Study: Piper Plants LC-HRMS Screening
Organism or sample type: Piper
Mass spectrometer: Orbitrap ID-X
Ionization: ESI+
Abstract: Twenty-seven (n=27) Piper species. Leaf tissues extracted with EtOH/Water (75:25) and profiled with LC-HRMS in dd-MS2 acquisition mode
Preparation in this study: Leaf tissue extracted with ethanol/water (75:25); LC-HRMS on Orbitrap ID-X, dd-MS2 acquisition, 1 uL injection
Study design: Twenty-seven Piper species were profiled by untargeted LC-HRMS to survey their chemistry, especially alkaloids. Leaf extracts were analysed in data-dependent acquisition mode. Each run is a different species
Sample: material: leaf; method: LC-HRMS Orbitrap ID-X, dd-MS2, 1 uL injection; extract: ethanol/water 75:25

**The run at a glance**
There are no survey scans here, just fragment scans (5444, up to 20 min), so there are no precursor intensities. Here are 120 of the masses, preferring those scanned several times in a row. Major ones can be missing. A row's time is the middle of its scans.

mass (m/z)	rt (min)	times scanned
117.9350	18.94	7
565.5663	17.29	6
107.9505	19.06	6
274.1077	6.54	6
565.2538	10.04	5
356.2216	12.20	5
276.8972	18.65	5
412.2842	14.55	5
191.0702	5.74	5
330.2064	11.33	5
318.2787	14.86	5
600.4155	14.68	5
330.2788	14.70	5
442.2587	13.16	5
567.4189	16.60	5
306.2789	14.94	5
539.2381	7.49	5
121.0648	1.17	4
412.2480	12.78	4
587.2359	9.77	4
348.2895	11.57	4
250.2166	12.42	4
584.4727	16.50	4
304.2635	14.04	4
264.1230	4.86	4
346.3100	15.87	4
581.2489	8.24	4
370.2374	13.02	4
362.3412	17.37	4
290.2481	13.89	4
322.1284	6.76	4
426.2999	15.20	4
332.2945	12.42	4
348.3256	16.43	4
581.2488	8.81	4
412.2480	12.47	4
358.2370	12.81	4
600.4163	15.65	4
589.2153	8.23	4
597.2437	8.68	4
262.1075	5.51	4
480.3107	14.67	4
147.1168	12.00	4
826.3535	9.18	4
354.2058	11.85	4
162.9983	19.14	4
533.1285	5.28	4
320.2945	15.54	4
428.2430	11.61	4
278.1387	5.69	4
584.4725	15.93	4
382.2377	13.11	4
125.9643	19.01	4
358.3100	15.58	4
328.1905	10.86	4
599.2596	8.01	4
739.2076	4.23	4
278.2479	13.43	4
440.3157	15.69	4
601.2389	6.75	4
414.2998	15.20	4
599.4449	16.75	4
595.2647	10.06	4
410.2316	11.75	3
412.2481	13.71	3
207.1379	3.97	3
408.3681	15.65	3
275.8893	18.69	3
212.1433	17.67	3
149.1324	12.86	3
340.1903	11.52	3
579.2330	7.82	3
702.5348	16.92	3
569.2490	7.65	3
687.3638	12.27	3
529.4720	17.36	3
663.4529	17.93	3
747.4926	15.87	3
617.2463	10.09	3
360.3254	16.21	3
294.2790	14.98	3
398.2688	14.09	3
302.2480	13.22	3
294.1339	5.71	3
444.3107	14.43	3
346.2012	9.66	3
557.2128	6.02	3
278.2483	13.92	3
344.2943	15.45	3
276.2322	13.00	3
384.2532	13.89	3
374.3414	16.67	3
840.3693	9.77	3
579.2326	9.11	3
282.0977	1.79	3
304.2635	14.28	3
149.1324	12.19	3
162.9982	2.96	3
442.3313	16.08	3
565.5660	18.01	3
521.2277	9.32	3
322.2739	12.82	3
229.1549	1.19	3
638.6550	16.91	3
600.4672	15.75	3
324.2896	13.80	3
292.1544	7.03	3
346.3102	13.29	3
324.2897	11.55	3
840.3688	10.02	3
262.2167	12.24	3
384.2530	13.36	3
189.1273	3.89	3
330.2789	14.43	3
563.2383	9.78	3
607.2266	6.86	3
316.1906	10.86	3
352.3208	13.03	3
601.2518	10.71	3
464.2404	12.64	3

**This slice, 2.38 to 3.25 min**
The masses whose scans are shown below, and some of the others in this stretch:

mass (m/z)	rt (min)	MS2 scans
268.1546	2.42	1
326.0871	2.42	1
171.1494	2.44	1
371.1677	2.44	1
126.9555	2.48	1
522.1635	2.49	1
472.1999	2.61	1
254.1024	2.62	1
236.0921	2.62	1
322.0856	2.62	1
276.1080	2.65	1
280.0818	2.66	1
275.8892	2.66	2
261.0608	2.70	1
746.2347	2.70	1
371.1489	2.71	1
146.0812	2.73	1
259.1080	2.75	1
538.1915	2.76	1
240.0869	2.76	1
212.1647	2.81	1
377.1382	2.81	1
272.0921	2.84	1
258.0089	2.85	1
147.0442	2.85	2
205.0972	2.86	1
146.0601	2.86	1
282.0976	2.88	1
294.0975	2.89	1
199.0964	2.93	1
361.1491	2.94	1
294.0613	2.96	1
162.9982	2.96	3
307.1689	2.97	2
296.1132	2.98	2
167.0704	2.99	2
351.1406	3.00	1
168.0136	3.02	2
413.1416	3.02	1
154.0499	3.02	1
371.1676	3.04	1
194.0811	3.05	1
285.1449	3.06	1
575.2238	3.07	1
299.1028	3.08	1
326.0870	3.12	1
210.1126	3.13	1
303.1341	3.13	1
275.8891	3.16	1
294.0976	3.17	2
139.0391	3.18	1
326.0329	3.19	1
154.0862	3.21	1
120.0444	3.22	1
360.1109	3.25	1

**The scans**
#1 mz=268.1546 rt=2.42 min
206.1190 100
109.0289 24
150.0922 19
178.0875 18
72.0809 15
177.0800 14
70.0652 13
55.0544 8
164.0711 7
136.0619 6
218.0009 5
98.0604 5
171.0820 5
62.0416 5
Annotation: Fragments with one fitting formula: 136.0619 C5H6N5+, 98.0604 C5H8NO+, 72.0809 C4H10N+, 70.0652 C4H8N+, 55.0544 C4H7+.

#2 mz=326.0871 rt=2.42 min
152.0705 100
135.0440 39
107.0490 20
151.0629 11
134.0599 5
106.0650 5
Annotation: Ion formula probably C14H16NO8+. Confidence 0.79.
Assigned peaks:
- m/z 152.0705 C8H10NO2+
- m/z 151.0629 C8H9NO2+•
- m/z 135.0440 C8H7O2+
- m/z 134.0599 C8H8NO+
- m/z 107.0490 C7H7O+
- m/z 106.0650 C7H8N+

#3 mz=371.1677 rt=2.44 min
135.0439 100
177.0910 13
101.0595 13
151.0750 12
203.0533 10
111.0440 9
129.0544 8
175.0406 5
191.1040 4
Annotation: Fragments with one fitting formula: 129.0544 C6H9O3+, 111.0440 C6H7O2+, 101.0595 C5H9O2+.

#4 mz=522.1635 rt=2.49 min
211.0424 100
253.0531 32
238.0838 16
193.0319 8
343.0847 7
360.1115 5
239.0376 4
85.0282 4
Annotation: Ranked ion formulas (unconfirmed): C21H32NO12S+, score 0.24.

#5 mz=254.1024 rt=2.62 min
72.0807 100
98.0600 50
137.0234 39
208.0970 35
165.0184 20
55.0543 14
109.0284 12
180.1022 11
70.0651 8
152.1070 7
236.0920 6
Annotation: Likely formula C12H15NO5 ([M+H]+, ion C12H16NO5+). Confidence 0.71.
Assigned peaks:
- m/z 236.0920 C12H14NO4+ (H2O lost)
- m/z 208.0970 C11H14NO3+ (CH2O2 lost)
- m/z 180.1022 C10H14NO2+ (C2H2O3 lost)
- m/z 165.0184 C8H5O4+ (C4H11NO lost)
- m/z 152.1070 C9H14NO+
- m/z 137.0234 C7H5O3+
- m/z 109.0284 C6H5O2+
- m/z 98.0600 C5H8NO+
- m/z 72.0807 C4H10N+
- m/z 70.0651 C4H8N+
- m/z 55.0543 C4H7+

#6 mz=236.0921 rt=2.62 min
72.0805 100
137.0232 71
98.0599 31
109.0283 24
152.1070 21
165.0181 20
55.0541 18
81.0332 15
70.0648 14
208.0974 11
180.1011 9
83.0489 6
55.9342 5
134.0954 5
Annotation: Elutes with scan 5, and the two masses fit one molecule, C12H15NO5, as [M+H]+ there and [M+H-H2O]+ here. That would make the ion C12H14NO4+.
Assigned peaks:
- m/z 208.0974 C11H14NO3+ (CO lost)
- m/z 180.1011 C10H14NO2+ (C2O2 lost)
- m/z 165.0181 C8H5O4+ (C4H9N lost)
- m/z 152.1070 C9H14NO+ (C3O3 lost)
- m/z 137.0232 C7H5O3+ (C5H9NO lost)
- m/z 134.0954 C9H12N+
- m/z 109.0283 C6H5O2+
- m/z 98.0599 C5H8NO+
- m/z 83.0489 C5H7O+
- m/z 81.0332 C5H5O+
- m/z 72.0805 C4H10N+
- m/z 70.0648 C4H8N+
- m/z 55.0541 C4H7+

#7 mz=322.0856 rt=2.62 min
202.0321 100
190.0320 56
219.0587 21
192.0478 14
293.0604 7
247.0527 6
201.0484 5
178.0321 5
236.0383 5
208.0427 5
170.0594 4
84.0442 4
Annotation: Best formula C14H15N3O4S as [M+H]+; not identified further.
Assigned peaks:
- m/z 247.0527 C12H11N2O2S+ (C2H5NO2 lost)
- m/z 219.0587 C11H11N2OS+
- m/z 208.0427 C10H10NO2S+
- m/z 202.0321 C11H8NOS+
- m/z 201.0484 C11H9N2S+
- m/z 192.0478 C10H10NOS+
- m/z 190.0320 C10H8NOS+
- m/z 178.0321 C9H8NOS+
- m/z 84.0442 C4H6NO+

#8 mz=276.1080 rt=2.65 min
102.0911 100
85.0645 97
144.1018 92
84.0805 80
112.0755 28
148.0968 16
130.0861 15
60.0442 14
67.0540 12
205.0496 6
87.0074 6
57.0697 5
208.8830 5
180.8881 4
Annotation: Composition C11H18NO7+; not identified further. Confidence 0.97.
Assigned peaks:
- m/z 205.0496 C11H9O4+
- m/z 148.0968 C6H14NO3+
- m/z 144.1018 C7H14NO2+
- m/z 130.0861 C6H12NO2+
- m/z 112.0755 C6H10NO+
- m/z 102.0911 C5H12NO+
- m/z 87.0074 C3H3O3+
- m/z 85.0645 C5H9O+
- m/z 84.0805 C5H10N+
- m/z 67.0540 C5H7+
- m/z 60.0442 C2H6NO+
- m/z 57.0697 C4H9+

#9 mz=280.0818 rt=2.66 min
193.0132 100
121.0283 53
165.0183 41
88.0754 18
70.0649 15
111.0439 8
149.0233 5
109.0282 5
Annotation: Formula C13H13NO6 ([M+H]+), rings plus double bonds: 8. No structure assigned.
Assigned peaks:
- m/z 193.0132 C9H5O5+ (C4H9NO lost)
- m/z 165.0183 C8H5O4+
- m/z 149.0233 C8H5O3+
- m/z 121.0283 C7H5O2+
- m/z 111.0439 C6H7O2+
- m/z 109.0282 C6H5O2+
- m/z 70.0649 C4H8N+

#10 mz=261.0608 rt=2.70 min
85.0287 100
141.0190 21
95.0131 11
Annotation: Ion formula probably C10H13O8+. Confidence 0.65.
Assigned peaks:
- m/z 95.0131 C5H3O2+
- m/z 85.0287 C4H5O2+

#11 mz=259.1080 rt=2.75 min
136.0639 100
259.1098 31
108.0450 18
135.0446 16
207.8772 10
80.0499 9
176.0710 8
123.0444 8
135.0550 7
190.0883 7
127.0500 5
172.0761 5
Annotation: Fragments with one fitting formula: 127.0500 C5H7N2O2+, 80.0499 C5H6N+.

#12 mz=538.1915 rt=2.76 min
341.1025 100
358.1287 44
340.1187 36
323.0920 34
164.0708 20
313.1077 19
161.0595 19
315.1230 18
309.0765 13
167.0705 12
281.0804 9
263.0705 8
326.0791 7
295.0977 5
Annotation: Likely formula C25H31NO12 ([M+H]+, ion C25H32NO12+). Confidence 0.97.
Assigned peaks:
- m/z 358.1287 C19H20NO6+
- m/z 341.1025 C19H17O6+
- m/z 315.1230 C18H19O5+
- m/z 281.0804 C17H13O4+
- m/z 263.0705 C17H11O3+
- m/z 167.0705 C9H11O3+
- m/z 164.0708 C9H10NO2+
- m/z 161.0595 C10H9O2+

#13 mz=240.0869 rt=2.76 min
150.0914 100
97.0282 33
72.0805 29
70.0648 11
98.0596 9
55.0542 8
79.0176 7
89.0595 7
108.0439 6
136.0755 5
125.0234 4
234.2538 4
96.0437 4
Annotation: Ion formula probably C11H14NO5+. Confidence 0.69.
Assigned peaks:
- m/z 150.0914 C9H12NO+ (C2H2O4 lost)
- m/z 136.0755 C8H10NO+
- m/z 125.0234 C6H5O3+
- m/z 108.0439 C6H6NO+
- m/z 98.0596 C5H8NO+
- m/z 97.0282 C5H5O2+
- m/z 96.0437 C5H6NO+
- m/z 89.0595 C4H9O2+
- m/z 79.0176 C5H3O+
- m/z 72.0805 C4H10N+
- m/z 70.0648 C4H8N+
- m/z 55.0542 C4H7+
Structure candidates for C11H13NO5 [M+H]+, most likely first:
- 2-[(carboxymethyl)(methyl)amino]-5-methoxybenzoic acid, COc1ccc(N(C)CC(=O)O)c(C(=O)O)c1 (0.13)
- not listed (0.87)

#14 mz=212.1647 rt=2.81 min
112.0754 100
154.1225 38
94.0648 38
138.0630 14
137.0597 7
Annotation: Likely formula C12H21NO2 ([M+H]+, ion C12H22NO2+). Confidence 0.86.
Assigned peaks:
- m/z 154.1225 C9H16NO+ (C3H6O lost)
- m/z 112.0754 C6H10NO+
- m/z 94.0648 C6H8N+

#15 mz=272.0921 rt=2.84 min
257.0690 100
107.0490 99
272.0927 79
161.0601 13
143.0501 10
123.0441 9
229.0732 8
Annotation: Composition C15H14NO4+; not identified further. Confidence 1.00.
Assigned peaks:
- m/z 272.0927 precursor
- m/z 161.0601 C10H9O2+
- m/z 123.0441 C7H7O2+
- m/z 107.0490 C7H7O+

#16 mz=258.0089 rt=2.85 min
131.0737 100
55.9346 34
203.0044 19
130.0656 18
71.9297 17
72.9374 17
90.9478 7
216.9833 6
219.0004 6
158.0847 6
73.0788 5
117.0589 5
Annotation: Probably not a sample metabolite as such: iron adduct ion, FeC11H10N2O2+. Confidence 0.83.

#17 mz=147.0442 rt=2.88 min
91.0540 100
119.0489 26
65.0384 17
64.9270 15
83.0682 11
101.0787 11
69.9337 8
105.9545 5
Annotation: Composition C9H7O2+; not identified further. Confidence 1.00.
Assigned peaks:
- m/z 119.0489 C8H7O+ (CO lost)
- m/z 91.0540 C7H7+ (C2O2 lost)
- m/z 65.0384 C5H5+ (C4H2O2 lost)

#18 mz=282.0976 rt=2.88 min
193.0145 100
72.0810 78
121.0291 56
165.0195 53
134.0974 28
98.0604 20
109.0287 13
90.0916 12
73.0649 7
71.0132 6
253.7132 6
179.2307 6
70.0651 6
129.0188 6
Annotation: Fragments with one fitting formula: 109.0287 C6H5O2+, 98.0604 C5H8NO+, 73.0649 C4H9O+, 72.0810 C4H10N+, 71.0132 C3H3O2+, 70.0651 C4H8N+.

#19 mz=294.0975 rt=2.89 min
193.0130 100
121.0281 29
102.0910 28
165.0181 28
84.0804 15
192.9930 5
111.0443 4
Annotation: Likely formula C14H15NO6 ([M+H]+, ion C14H16NO6+). Confidence 0.84.
Assigned peaks:
- m/z 193.0130 C9H5O5+
- m/z 165.0181 C8H5O4+
- m/z 121.0281 C7H5O2+
- m/z 111.0443 C6H7O2+
- m/z 84.0804 C5H10N+
Structure candidates for C14H15NO6 [M+H]+, most likely first:
- O=C(O)c1ccc(C(=O)N2CCC(O)CC2)c(C(=O)O)c1 (in silico) (0.09)
- O=C(O)c1ccc(C(=O)NCC2CCCO2)c(C(=O)O)c1 (0.05)
- not listed (0.86)

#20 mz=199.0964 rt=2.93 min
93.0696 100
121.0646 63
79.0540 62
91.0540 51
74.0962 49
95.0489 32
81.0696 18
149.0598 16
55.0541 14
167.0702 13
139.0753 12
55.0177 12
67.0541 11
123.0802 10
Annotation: Likely formula C10H14O4 ([M+H]+, ion C10H15O4+). Confidence 0.94.
Assigned peaks:
- m/z 167.0702 C9H11O3+ (CH4O lost)
- m/z 149.0598 C9H9O2+
- m/z 139.0753 C8H11O2+ (C2H4O2 lost)
- m/z 123.0802 C8H11O+ (C2H4O3 lost)
- m/z 121.0646 C8H9O+ (C2H6O3 lost)
- m/z 95.0489 C6H7O+
- m/z 93.0696 C7H9+
- m/z 91.0540 C7H7+
- m/z 81.0696 C6H9+
- m/z 79.0540 C6H7+
- m/z 67.0541 C5H7+
- m/z 55.0541 C4H7+
- m/z 55.0177 C3H3O+

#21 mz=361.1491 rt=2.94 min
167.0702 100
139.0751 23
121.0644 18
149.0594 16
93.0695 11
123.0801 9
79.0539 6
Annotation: Likely formula C16H24O9 ([M+H]+, ion C16H25O9+). Confidence 0.96.
Assigned peaks:
- m/z 167.0702 C9H11O3+
- m/z 149.0594 C9H9O2+
- m/z 139.0751 C8H11O2+
- m/z 123.0801 C8H11O+
- m/z 121.0644 C8H9O+
- m/z 93.0695 C7H9+
- m/z 79.0539 C6H7+
Structure candidates for C16H24O9 [M+H]+, most likely first:
- COC(=O)C1=COC(OC2OC(CO)C(O)C(O)C2O)C2CCCC12 (in silico) (0.13)
- not listed (0.87)

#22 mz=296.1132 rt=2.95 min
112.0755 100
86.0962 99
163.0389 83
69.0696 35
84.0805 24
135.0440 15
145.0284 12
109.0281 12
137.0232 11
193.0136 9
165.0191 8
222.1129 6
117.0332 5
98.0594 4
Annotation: Likely formula C14H17NO6 ([M+H]+, ion C14H18NO6+). Confidence 0.85.
Assigned peaks:
- m/z 222.1129 C12H16NO3+ (C2H2O3 lost)
- m/z 193.0136 C9H5O5+
- m/z 163.0389 C9H7O3+
- m/z 145.0284 C9H5O2+
- m/z 137.0232 C7H5O3+
- m/z 135.0440 C8H7O2+
- m/z 117.0332 C8H5O+
- m/z 112.0755 C6H10NO+
- m/z 109.0281 C6H5O2+
- m/z 98.0594 C5H8NO+
- m/z 86.0962 C5H12N+
- m/z 84.0805 C5H10N+
- m/z 69.0696 C5H9+

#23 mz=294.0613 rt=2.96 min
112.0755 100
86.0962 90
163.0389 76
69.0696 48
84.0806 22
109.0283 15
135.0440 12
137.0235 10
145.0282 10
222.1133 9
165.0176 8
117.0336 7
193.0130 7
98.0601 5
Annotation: Ranked ion formulas (unconfirmed): C13H12NO7+, score 0.68. Under C13H12NO7+: fragments: 193.0130 C9H5O5+, 165.0176 C8H5O4+, 163.0389 C9H7O3+, 145.0282 C9H5O2+, 137.0235 C7H5O3+, 135.0440 C8H7O2+, 117.0336 C8H5O+, 109.0283 C6H5O2+, 98.0601 C5H8NO+.

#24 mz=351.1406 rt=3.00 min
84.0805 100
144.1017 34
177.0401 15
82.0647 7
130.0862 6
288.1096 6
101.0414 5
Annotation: Likely formula C14H26N2O4S2 ([M+H]+, ion C14H27N2O4S2+). Confidence 0.90.
Assigned peaks:
- m/z 177.0401 C7H13OS2+
- m/z 144.1017 C7H14NO2+
- m/z 130.0862 C6H12NO2+
- m/z 101.0414 C5H9S+
- m/z 84.0805 C5H10N+
- m/z 82.0647 C5H8N+

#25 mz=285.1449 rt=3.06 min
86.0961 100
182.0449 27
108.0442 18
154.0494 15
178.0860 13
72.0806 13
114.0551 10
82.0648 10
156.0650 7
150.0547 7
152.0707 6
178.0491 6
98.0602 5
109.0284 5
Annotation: Fragments with one fitting formula: 156.0650 C7H10NO3+, 154.0494 C7H8NO3+, 152.0707 C8H10NO2+, 114.0551 C5H8NO2+, 109.0284 C6H5O2+, 108.0442 C6H6NO+, 98.0602 C5H8NO+, 86.0961 C5H12N+, 82.0648 C5H8N+, 72.0806 C4H10N+. Ranked ion formulas (unconfirmed): C13H21N2O5+, score 0.32.

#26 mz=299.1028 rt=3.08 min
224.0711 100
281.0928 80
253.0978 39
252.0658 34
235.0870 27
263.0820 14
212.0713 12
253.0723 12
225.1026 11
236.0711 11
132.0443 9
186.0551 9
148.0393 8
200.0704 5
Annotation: Likely formula C16H14N2O4 ([M+H]+, ion C16H15N2O4+). Confidence 0.96.
Assigned peaks:
- m/z 253.0723 C15H11NO3+•
- m/z 252.0658 C15H10NO3+ (CH5NO lost)
- m/z 235.0870 C15H11N2O+ (CH2O2 + H2O lost)
- m/z 225.1026 C14H13N2O+ (C2H2O3 lost)
- m/z 224.0711 C14H10NO2+ (C2H5NO2 lost)
- m/z 200.0704 C12H10NO2+ (C4H5NO2 lost)
- m/z 186.0551 C11H8NO2+
- m/z 148.0393 C8H6NO2+
- m/z 132.0443 C8H6NO+

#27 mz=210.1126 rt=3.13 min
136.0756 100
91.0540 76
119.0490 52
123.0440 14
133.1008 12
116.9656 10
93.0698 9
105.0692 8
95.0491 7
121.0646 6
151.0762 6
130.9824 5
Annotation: C11H15NO3, seen as [M+H]+; assigned to Tyrosine ethyl ester, CCOC(=O)C(N)Cc1ccc(O)cc1. Confidence 0.91.
Assigned peaks:
- m/z 136.0756 C8H10NO+ tyrosine immonium
- m/z 133.1008 C10H13+ (CH3NO3 lost)
- m/z 123.0440 C7H7O2+ (C4H9NO lost)
- m/z 121.0646 C8H9O+ (C3H7NO2 lost)
- m/z 119.0490 C8H7O+ (C3H9NO2 lost)
- m/z 105.0692 C8H9+
- m/z 95.0491 C6H7O+ (piece *c1ccc(O)cc1)
- m/z 93.0698 C7H9+
- m/z 91.0540 C7H7+ benzyl/tropylium
Structure candidates for C11H15NO3 [M+H]+, most likely first:
- Tyrosine ethyl ester, CCOC(=O)C(N)Cc1ccc(O)cc1 (0.91)
- not listed (0.09)

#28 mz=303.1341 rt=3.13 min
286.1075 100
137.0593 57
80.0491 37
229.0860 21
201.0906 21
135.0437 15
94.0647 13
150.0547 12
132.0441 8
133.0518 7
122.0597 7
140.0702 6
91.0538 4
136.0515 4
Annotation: Composition C16H19N2O4+; not identified further. Confidence 0.96.
Assigned peaks:
- m/z 286.1075 C16H16NO4+ (NH3 lost)
- m/z 229.0860 C14H13O3+ (C2H6N2O lost)
- m/z 201.0906 C13H13O2+
- m/z 150.0547 C8H8NO2+
- m/z 140.0702 C7H10NO2+
- m/z 137.0593 C8H9O2+
- m/z 135.0437 C8H7O2+
- m/z 132.0441 C8H6NO+
- m/z 122.0597 C7H8NO+
- m/z 94.0647 C6H8N+
- m/z 91.0538 C7H7+
- m/z 80.0491 C5H6N+

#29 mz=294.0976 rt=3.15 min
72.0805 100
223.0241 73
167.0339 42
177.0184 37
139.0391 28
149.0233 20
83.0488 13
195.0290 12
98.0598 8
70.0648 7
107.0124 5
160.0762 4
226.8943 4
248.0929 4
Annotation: Ion formula probably C14H16NO6+. Confidence 0.58.
Assigned peaks:
- m/z 223.0241 C10H7O6+ (C4H9N lost)
- m/z 195.0290 C9H7O5+ (C5H9NO lost)
- m/z 177.0184 C9H5O4+
- m/z 167.0339 C8H7O4+
- m/z 160.0762 C10H10NO+
- m/z 149.0233 C8H5O3+
- m/z 139.0391 C7H7O3+
- m/z 98.0598 C5H8NO+
- m/z 83.0488 C5H7O+
- m/z 72.0805 C4H10N+
- m/z 70.0648 C4H8N+

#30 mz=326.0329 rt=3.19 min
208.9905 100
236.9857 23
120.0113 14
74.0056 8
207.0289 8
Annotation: Likely formula C13H11NO7S ([M+H]+, ion C13H12NO7S+). Confidence 0.97. Likely class: Carboxylic acids and derivatives.
Assigned peaks:
- m/z 208.9905 C9H5O4S+
- m/z 207.0289 C10H7O5+
- m/z 120.0113 C3H6NO2S+
- m/z 74.0056 C2H4NS+
Structure candidates for C13H11NO7S [M+H]+, most likely first:
- NC(CSC1C(=O)C(=O)c2c(O)ccc(O)c2C1=O)C(=O)O (in silico) (0.11)
- not listed (0.89)

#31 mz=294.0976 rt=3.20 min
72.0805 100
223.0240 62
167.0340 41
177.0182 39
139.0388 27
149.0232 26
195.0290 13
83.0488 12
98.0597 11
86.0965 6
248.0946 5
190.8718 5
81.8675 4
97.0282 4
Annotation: Ion formula probably C14H16NO6+. Confidence 0.58.
Assigned peaks:
- m/z 223.0240 C10H7O6+ (C4H9N lost)
- m/z 195.0290 C9H7O5+ (C5H9NO lost)
- m/z 177.0182 C9H5O4+
- m/z 167.0340 C8H7O4+
- m/z 149.0232 C8H5O3+
- m/z 139.0388 C7H7O3+
- m/z 98.0597 C5H8NO+
- m/z 97.0282 C5H5O2+
- m/z 83.0488 C5H7O+
- m/z 72.0805 C4H10N+

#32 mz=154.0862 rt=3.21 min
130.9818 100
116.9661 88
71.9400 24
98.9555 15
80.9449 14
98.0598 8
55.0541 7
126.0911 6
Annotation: Ion formula probably C8H12NO2+. Some main peaks are unassigned, so the spectrum may be mixed.

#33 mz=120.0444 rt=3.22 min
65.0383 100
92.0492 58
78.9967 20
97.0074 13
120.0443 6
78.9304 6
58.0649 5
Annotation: [M+H-H2O]+ of C7H7NO2; best candidate, uncertain: 2-Aminobenzoic acid, Nc1ccccc1C(=O)O. Confidence 0.68.
Assigned peaks:
- m/z 120.0443 precursor
- m/z 92.0492 C6H6N+ (CO lost)
- m/z 65.0383 C5H5+ (C2HNO lost)
Structure candidates for C7H7NO2 [M+H-H2O]+, most likely first:
- 2-Aminobenzoic acid, Nc1ccccc1C(=O)O (0.68)
- not listed (0.32)

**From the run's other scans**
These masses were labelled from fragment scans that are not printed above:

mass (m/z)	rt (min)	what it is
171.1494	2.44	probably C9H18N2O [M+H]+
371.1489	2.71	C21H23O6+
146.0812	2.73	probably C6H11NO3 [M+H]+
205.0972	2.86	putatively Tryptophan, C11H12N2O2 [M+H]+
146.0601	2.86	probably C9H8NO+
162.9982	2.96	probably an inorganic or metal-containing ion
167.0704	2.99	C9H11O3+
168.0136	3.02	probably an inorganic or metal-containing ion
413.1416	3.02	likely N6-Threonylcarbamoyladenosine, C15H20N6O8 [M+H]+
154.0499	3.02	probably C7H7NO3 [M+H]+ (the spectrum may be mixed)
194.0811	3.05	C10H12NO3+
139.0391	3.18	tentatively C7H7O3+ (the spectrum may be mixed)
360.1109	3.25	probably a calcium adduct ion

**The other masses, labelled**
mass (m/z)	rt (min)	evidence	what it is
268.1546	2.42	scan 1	no label
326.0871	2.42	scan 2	tentatively C14H16NO8+
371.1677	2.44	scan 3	no label
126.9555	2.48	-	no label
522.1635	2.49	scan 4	no label
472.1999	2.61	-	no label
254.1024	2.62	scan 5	probably C12H15NO5 [M+H]+
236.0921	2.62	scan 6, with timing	probably [M+H-H2O]+ of the molecule that gives 254.1024 (C12H15NO5)
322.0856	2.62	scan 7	probably C14H15N3O4S [M+H]+
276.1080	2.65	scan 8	C11H18NO7+
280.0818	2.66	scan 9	probably C13H13NO6 [M+H]+
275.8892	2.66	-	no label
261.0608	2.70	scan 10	tentatively C10H13O8+
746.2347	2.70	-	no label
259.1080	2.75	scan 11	no label
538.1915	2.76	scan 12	probably C25H31NO12 [M+H]+
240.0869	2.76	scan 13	tentatively C11H14NO5+
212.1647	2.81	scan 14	probably C12H21NO2 [M+H]+
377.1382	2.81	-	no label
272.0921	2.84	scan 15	C15H14NO4+
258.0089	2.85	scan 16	probably an iron adduct ion
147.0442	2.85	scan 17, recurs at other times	C9H7O2+ (perhaps background, or a peak's tail)
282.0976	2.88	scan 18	no label
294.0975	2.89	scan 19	probably C14H15NO6 [M+H]+
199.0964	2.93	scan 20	probably C10H14O4 [M+H]+
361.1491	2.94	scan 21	probably C16H24O9 [M+H]+
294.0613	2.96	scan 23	no label
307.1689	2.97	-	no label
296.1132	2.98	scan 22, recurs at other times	probably C14H17NO6 [M+H]+ (perhaps background, or a peak's tail)
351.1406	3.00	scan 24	probably C14H26N2O4S2 [M+H]+
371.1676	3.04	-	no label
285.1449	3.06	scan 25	no label
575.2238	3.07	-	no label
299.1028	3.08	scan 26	probably C16H14N2O4 [M+H]+
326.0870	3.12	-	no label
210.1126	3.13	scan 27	Tyrosine ethyl ester, C11H15NO3 [M+H]+
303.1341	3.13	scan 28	C16H19N2O4+
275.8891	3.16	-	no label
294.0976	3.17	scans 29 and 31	tentatively C14H16NO6+
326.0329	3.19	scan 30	probably C13H11NO7S [M+H]+
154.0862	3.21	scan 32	tentatively C8H12NO2+ (the spectrum may be mixed)
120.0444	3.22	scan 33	tentatively 2-Aminobenzoic acid, C7H7NO2 [M+H-H2O]+

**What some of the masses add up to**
- At 2.62 min, 2 masses probably come from one molecule, C12H15NO5: 254.1024 [M+H]+ and 236.0921 [M+H-H2O]+.